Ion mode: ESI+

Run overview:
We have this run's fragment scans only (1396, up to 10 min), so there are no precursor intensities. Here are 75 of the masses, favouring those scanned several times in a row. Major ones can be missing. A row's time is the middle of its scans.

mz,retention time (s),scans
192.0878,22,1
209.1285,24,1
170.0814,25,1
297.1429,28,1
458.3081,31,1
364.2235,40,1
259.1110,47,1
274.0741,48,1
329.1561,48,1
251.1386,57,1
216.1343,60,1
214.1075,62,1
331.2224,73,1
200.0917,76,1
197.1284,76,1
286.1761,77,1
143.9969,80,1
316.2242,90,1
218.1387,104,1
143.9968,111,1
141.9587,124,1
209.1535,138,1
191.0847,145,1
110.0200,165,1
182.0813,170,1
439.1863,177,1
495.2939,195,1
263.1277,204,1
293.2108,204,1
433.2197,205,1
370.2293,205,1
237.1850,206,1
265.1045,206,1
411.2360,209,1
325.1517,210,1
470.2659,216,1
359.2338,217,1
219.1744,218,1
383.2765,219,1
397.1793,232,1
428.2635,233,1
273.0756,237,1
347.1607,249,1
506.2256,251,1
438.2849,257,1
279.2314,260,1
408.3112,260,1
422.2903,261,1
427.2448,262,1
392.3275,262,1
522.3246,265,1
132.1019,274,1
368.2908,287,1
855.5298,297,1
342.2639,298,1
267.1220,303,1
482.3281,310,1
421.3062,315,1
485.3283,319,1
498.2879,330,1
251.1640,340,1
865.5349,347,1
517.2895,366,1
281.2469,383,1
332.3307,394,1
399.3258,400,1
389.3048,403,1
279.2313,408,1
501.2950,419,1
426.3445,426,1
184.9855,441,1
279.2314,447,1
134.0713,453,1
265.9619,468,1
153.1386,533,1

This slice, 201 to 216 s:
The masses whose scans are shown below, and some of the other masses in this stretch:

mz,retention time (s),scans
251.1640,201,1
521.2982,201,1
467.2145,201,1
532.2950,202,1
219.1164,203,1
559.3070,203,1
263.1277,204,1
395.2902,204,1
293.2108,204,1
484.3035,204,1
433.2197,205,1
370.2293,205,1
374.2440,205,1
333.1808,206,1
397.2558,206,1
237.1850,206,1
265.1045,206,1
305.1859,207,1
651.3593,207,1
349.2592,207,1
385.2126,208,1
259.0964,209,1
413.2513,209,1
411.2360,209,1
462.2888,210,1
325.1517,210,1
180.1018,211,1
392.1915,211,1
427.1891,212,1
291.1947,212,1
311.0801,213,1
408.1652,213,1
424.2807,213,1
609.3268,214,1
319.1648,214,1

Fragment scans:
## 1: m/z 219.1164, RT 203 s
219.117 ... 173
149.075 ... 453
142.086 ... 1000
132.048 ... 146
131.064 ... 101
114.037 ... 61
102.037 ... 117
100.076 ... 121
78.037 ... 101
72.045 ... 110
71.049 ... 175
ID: Likely formula C9H18N2O2S ([M+H]+, ion C9H19N2O2S+). Confidence 0.98. Likely class: Carboxylic acids and derivatives.
Fragment ions: 71.049 C4H7O+ | 72.045 C3H6NO+ | 78.037 C2H8NS+ | 100.076 C5H10NO+ | 102.037 C4H8NS+ | 114.037 C5H8NS+ | 131.064 C5H11N2S+ (loss of C4H8O2) | 132.048 C5H10NOS+ (loss of C4H9NO) | 142.086 C7H12NO2+ (loss of C2H7NS) | 149.075 C5H13N2OS+ (loss of C4H6O) | 219.117 precursor
Candidates for C9H18N2O2S [M+H]+, with the chance of each: 0.16 CC(C)C(=O)NCCC(=O)NCCS (in silico) | 0.08 N-[3-oxo-3-(2-sulfanylethylamino)propyl]butanamide, CCCC(=O)NCCC(=O)NCCS | 0.76 none of these

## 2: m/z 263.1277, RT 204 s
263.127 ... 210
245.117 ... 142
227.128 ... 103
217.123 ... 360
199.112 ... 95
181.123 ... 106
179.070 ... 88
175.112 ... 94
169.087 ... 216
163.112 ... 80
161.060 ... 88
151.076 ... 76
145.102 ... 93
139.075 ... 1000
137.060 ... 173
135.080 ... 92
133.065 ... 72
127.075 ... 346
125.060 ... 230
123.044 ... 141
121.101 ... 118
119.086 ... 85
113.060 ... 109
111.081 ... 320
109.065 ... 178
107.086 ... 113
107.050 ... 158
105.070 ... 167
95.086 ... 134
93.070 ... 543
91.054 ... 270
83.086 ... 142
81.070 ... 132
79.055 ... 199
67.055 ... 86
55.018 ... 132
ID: Composition C15H19O4+; not identified further. Confidence 1.00.
Fragment ions: 55.018 C3H3O+ | 67.055 C5H7+ | 79.055 C6H7+ | 81.070 C6H9+ | 83.086 C6H11+ | 91.054 C7H7+ | 93.070 C7H9+ | 95.086 C7H11+ | 105.070 C8H9+ | 107.050 C7H7O+ | 107.086 C8H11+ | 109.065 C7H9O+ | 111.081 C7H11O+ | 113.060 C6H9O2+ | 119.086 C9H11+ | 121.101 C9H13+ | 123.044 C7H7O2+ | 125.060 C7H9O2+ | 127.075 C7H11O2+ | 133.065 C9H9O+ | 135.080 C9H11O+ | 137.060 C8H9O2+ | 139.075 C8H11O2+ | 145.102 C11H13+ | 151.076 C9H11O2+ | 161.060 C10H9O2+ | 163.112 C11H15O+ | 169.087 C9H13O3+ (loss of C6H6O) | 175.112 C12H15O+ (loss of C3H4O3) | 179.070 C10H11O3+ (loss of C5H8O) | 181.123 C11H17O2+ (loss of C4H2O2) | 199.112 C14H15O+ (loss of CH2O2 + H2O) | 217.123 C14H17O2+ (loss of CH2O2) | 245.117 C15H17O3+ (loss of H2O) | 263.127 precursor

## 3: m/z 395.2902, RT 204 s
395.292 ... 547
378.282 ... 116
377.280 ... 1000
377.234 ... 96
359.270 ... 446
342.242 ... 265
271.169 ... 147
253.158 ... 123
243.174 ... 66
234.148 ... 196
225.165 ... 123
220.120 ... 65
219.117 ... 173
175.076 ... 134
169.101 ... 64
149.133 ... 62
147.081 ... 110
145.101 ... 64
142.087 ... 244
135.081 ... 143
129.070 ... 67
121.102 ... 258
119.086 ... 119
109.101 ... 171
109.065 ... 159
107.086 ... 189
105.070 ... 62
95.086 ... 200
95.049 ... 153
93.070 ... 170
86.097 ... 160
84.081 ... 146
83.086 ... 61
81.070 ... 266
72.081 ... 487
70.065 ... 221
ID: Likely formula C22H38N2O4 ([M+H]+, ion C22H39N2O4+). Confidence 0.93.
Fragment ions: 70.065 C4H8N+ | 72.081 C4H10N+ | 81.070 C6H9+ | 83.086 C6H11+ | 84.081 C5H10N+ | 86.097 C5H12N+ | 93.070 C7H9+ | 95.049 C6H7O+ | 95.086 C7H11+ | 105.070 C8H9+ | 107.086 C8H11+ | 109.065 C7H9O+ | 109.101 C8H13+ | 119.086 C9H11+ | 121.102 C9H13+ | 129.070 C10H9+ | 135.081 C9H11O+ | 142.087 C7H12NO2+ | 145.101 C11H13+ | 147.081 C10H11O+ | 149.133 C11H17+ | 169.101 C13H13+ | 175.076 C11H11O2+ | 342.242 C22H32NO2+ (loss of 2 H2O + NH3) | 359.270 C22H35N2O2+ (loss of 2 H2O) | 377.280 C22H37N2O3+ (loss of H2O) | 395.292 precursor

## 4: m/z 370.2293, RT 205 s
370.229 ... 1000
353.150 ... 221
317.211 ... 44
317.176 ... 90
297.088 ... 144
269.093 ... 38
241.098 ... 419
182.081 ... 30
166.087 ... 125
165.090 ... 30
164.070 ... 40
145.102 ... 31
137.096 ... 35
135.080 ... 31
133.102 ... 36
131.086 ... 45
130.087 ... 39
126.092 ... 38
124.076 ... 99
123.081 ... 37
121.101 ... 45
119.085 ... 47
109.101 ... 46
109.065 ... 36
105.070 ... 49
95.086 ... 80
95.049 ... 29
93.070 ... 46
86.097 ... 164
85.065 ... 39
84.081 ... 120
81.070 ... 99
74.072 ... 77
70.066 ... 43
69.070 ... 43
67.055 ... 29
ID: Fragments with one fitting formula: 145.102 C11H13+, 137.096 C9H13O+, 133.102 C10H13+, 131.086 C10H11+, 130.087 C6H12NO2+, 126.092 C7H12NO+, 124.076 C7H10NO+, 123.081 C8H11O+, 121.101 C9H13+, 119.085 C9H11+, 109.101 C8H13+, 105.070 C8H9+, 95.086 C7H11+, 93.070 C7H9+, 86.097 C5H12N+, 85.065 C5H9O+, 84.081 C5H10N+, 81.070 C6H9+, 74.072 C2H8N3+, 70.066 C4H8N+, 69.070 C5H9+, 67.055 C5H7+. Often a marker: 86.097 (leucine or isoleucine immonium), 84.081 (lysine or pipecolate immonium); isomers are possible.

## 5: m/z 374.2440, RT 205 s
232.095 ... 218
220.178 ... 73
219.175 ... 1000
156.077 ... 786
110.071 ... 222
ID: Likely formula C21H31N3O3 ([M+H]+, ion C21H32N3O3+). Confidence 0.97. Likely class: Carboxylic acids and derivatives.
Fragment ions: 110.071 C5H8N3+ | 156.077 C6H10N3O2+ | 219.175 C15H23O+
Candidates for C21H31N3O3 [M+H]+, with the chance of each: 0.20 CC(C)(C)c1cc(CNC(Cc2cnc[nH]2)C(=O)O)cc(C(C)(C)C)c1O (in silico) | 0.80 none of these

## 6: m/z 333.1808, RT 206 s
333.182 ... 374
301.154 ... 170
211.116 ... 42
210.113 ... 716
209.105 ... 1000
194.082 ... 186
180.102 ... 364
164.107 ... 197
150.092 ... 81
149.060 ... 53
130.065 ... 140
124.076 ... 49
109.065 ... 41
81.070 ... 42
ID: Tentative composition C18H25N2O4+. Confidence 0.52.
Fragment ions: 81.070 C6H9+ | 109.065 C7H9O+ | 124.076 C7H10NO+ | 130.065 C9H8N+ | 149.060 C9H9O2+ | 150.092 C9H12NO+ | 164.107 C10H14NO+ | 180.102 C10H14NO2+ | 194.082 C10H12NO3+ | 209.105 C11H15NO3+• | 210.113 C11H16NO3+ | 301.154 C17H21N2O3+ (loss of CH4O) | 333.182 precursor

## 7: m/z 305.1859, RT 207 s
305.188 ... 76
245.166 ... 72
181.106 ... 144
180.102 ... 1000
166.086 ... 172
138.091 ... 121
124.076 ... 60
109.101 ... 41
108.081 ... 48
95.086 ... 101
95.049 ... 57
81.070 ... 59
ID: Composition C17H25N2O3+; not identified further. Confidence 0.98.
Fragment ions: 81.070 C6H9+ | 95.049 C6H7O+ | 95.086 C7H11+ | 108.081 C7H10N+ | 109.101 C8H13+ | 124.076 C7H10NO+ | 138.091 C8H12NO+ | 166.086 C9H12NO2+ | 180.102 C10H14NO2+ | 245.166 C15H21N2O+ (loss of C2H4O2) | 305.188 precursor

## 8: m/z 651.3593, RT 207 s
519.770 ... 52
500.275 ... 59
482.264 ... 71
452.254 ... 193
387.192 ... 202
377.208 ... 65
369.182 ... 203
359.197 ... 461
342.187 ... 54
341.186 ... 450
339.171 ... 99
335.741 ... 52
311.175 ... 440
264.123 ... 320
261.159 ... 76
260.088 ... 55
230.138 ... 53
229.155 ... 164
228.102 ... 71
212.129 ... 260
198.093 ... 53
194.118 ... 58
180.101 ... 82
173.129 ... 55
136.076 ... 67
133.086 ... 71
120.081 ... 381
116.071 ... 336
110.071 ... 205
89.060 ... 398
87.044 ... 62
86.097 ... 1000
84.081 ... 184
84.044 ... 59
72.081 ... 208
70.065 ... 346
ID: Tentative composition C32H51N4O10+. Confidence 0.64.
Fragment ions: 70.065 C4H8N+ | 72.081 C4H10N+ | 84.044 C4H6NO+ | 84.081 C5H10N+ | 86.097 C5H12N+ | 87.044 C4H7O2+ | 89.060 C4H9O2+ | 110.071 C5H8N3+ | 116.071 C5H10NO2+ | 120.081 C8H10N+ | 133.086 C6H13O3+ | 136.076 C8H10NO+ | 173.129 C8H17N2O2+ | 180.101 C10H14NO2+ | 194.118 C11H16NO2+ | 212.129 C11H18NO3+ | 228.102 C14H14NO2+ | 229.155 C11H21N2O3+ | 230.138 C11H20NO4+ | 260.088 C9H14N3O6+ | 261.159 C15H21N2O2+ | 264.123 C14H18NO4+ | 311.175 C19H23N2O2+ | 339.171 C20H23N2O3+ | 341.186 C20H25N2O3+ | 359.197 C20H27N2O4+ | 369.182 C21H25N2O4+ | 377.208 C20H29N2O5+ | 387.192 C21H27N2O5+ | 452.254 C23H36N2O7+• | 500.275 C27H38N3O6+

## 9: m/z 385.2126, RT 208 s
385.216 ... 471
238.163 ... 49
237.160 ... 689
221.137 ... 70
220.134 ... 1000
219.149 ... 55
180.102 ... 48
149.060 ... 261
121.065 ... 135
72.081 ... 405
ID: Composition C22H29N2O4+; not identified further. Confidence 0.98.
Fragment ions: 72.081 C4H10N+ | 121.065 C8H9O+ | 149.060 C9H9O2+ | 180.102 C10H14NO2+ | 219.149 C13H19N2O+ | 220.134 C13H18NO2+ | 237.160 C13H21N2O2+ | 385.216 precursor

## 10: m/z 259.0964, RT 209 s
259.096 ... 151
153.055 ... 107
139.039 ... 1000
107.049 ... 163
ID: Likely formula C15H14O4 ([M+H]+, ion C15H15O4+). Confidence 0.90.
Fragment ions: 107.049 C7H7O+ | 139.039 C7H7O3+ | 153.055 C8H9O3+ | 259.096 precursor
Candidates for C15H14O4 [M+H]+, with the chance of each: 0.13 Apigeniflavan, Oc1ccc(C2CCc3c(O)cc(O)cc3O2)cc1 | 0.11 5'-Hydroxyequol, Oc1ccc(C2COc3cc(O)cc(O)c3C2)cc1 | 0.76 none of these

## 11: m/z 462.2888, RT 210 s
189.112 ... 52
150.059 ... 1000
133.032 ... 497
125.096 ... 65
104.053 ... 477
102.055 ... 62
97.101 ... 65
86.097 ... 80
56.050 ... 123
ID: Tentative composition C23H44NO6S+. Confidence 0.72.
Fragment ions: 56.050 C3H6N+ | 86.097 C5H12N+ | 97.101 C7H13+ | 102.055 C4H8NO2+ | 104.053 C4H10NS+ | 125.096 C8H13O+ | 133.032 C5H9O2S+ | 150.059 C5H12NO2S+ | 189.112 C9H17O4+

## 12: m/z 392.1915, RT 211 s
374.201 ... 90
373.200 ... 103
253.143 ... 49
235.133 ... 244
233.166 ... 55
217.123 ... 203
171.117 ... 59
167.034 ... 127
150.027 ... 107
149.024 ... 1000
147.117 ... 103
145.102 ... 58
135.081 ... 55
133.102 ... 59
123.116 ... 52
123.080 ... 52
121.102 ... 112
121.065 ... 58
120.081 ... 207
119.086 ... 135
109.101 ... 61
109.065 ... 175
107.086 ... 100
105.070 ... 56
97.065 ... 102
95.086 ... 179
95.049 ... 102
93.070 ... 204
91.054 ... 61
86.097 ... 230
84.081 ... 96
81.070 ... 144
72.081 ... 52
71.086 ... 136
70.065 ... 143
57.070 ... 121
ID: Tentative composition C17H30NO9+. Confidence 0.68.
Fragment ions: 57.070 C4H9+ | 71.086 C5H11+ | 81.070 C6H9+ | 91.054 C7H7+ | 93.070 C7H9+ | 95.049 C6H7O+ | 95.086 C7H11+ | 97.065 C6H9O+ | 105.070 C8H9+ | 107.086 C8H11+ | 109.065 C7H9O+ | 109.101 C8H13+ | 119.086 C9H11+ | 121.065 C8H9O+ | 121.102 C9H13+ | 123.080 C8H11O+ | 123.116 C9H15+ | 133.102 C10H13+ | 135.081 C9H11O+ | 145.102 C11H13+ | 147.117 C11H15+ | 149.024 C8H5O3+ | 167.034 C8H7O4+ | 171.117 C13H15+ | 217.123 C14H17O2+ | 235.133 C14H19O3+ | 253.143 C14H21O4+

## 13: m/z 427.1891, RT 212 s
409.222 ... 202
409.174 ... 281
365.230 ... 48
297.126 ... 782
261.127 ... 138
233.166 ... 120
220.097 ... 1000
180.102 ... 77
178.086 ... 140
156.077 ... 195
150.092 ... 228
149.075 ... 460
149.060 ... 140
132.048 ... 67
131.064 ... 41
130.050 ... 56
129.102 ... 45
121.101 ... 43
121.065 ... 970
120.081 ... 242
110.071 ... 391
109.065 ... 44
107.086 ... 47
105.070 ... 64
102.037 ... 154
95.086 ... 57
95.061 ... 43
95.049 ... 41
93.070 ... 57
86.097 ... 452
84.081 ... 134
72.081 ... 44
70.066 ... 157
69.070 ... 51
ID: Likely formula C20H30N2O6S ([M+H]+, ion C20H31N2O6S+). Confidence 0.92.
Fragment ions: 69.070 C5H9+ | 70.066 C4H8N+ | 72.081 C4H10N+ | 84.081 C5H10N+ | 86.097 C5H12N+ | 93.070 C7H9+ | 95.049 C6H7O+ | 95.061 C5H7N2+ | 95.086 C7H11+ | 102.037 C4H8NS+ | 105.070 C8H9+ | 107.086 C8H11+ | 109.065 C7H9O+ | 120.081 C8H10N+ | 121.065 C8H9O+ | 121.101 C9H13+ | 129.102 C6H13N2O+ | 130.050 C5H8NO3+ | 131.064 C5H11N2S+ | 132.048 C5H10NOS+ | 149.060 C9H9O2+ | 149.075 C5H13N2OS+ | 150.092 C9H12NO+ | 178.086 C10H12NO2+ | 180.102 C10H14NO2+ | 220.097 C12H14NO3+ | 297.126 C14H21N2O3S+

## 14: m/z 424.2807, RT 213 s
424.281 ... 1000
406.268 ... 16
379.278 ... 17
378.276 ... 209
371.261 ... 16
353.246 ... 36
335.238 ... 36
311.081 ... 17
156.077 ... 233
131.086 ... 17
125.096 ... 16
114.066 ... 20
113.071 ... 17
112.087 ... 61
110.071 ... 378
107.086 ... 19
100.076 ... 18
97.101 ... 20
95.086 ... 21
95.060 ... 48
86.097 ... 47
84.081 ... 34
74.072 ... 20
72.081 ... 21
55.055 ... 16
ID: Likely formula C22H37N3O5 ([M+H]+, ion C22H38N3O5+). Confidence 0.91. Likely class: Carboxylic acids and derivatives.
Fragment ions: 55.055 C4H7+ | 72.081 C4H10N+ | 84.081 C5H10N+ | 86.097 C5H12N+ | 95.060 C5H7N2+ | 95.086 C7H11+ | 97.101 C7H13+ | 100.076 C5H10NO+ | 107.086 C8H11+ | 110.071 C5H8N3+ | 112.087 C5H10N3+ | 113.071 C5H9N2O+ | 114.066 C4H8N3O+ | 125.096 C8H13O+ | 131.086 C10H11+ | 156.077 C6H10N3O2+ | 378.276 C21H36N3O3+ (loss of CH2O2) | 424.281 precursor
Candidates for C22H37N3O5 [M+H]+, with the chance of each: 0.21 O=C(O)CCCCCCCCCCCCCCC(=O)NC(Cc1cnc[nH]1)C(=O)O (in silico) | 0.79 none of these

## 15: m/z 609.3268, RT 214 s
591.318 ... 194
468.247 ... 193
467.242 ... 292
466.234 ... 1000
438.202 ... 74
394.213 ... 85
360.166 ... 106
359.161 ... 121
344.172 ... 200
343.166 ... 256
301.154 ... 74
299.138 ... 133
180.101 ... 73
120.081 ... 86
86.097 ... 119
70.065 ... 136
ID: Likely formula C33H44N4O7 ([M+H]+, ion C33H45N4O7+). Confidence 0.95. Likely class: Tetrapyrroles and derivatives.
Fragment ions: 70.065 C4H8N+ | 86.097 C5H12N+ | 120.081 C8H10N+ | 180.101 C10H14NO2+ | 299.138 C17H19N2O3+ | 301.154 C17H21N2O3+ | 343.166 C19H23N2O4+ | 344.172 C16H26NO7+ | 359.161 C19H23N2O5+ | 394.213 C23H28N3O3+ | 438.202 C24H28N3O5+ | 466.234 C26H32N3O5+ | 468.247 C26H34N3O5+ | 591.318 C33H43N4O6+ (loss of H2O)

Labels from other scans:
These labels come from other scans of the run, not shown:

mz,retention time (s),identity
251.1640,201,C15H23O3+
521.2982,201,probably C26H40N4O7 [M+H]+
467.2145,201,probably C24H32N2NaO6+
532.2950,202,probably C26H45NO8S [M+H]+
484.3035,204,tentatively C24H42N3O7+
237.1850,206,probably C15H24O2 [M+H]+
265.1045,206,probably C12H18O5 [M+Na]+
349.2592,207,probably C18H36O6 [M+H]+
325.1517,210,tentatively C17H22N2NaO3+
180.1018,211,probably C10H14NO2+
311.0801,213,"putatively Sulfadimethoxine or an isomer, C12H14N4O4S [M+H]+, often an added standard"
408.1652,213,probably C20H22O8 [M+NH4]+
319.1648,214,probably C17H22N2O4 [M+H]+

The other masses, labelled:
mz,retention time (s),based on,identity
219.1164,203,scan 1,probably C9H18N2O2S [M+H]+
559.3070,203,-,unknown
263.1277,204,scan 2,C15H19O4+
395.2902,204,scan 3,probably C22H38N2O4 [M+H]+
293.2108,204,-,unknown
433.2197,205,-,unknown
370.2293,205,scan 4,unknown
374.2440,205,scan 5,probably C21H31N3O3 [M+H]+
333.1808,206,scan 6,tentatively C18H25N2O4+
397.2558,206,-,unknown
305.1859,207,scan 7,C17H25N2O3+
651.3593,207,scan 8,tentatively C32H51N4O10+
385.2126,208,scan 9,C22H29N2O4+
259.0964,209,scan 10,probably C15H14O4 [M+H]+
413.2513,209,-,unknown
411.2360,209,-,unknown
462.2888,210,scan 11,tentatively C23H44NO6S+
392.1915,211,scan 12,tentatively C17H30NO9+
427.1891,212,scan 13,probably C20H30N2O6S [M+H]+
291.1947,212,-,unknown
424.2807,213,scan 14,probably C22H37N3O5 [M+H]+
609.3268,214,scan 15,probably C33H44N4O7 [M+H]+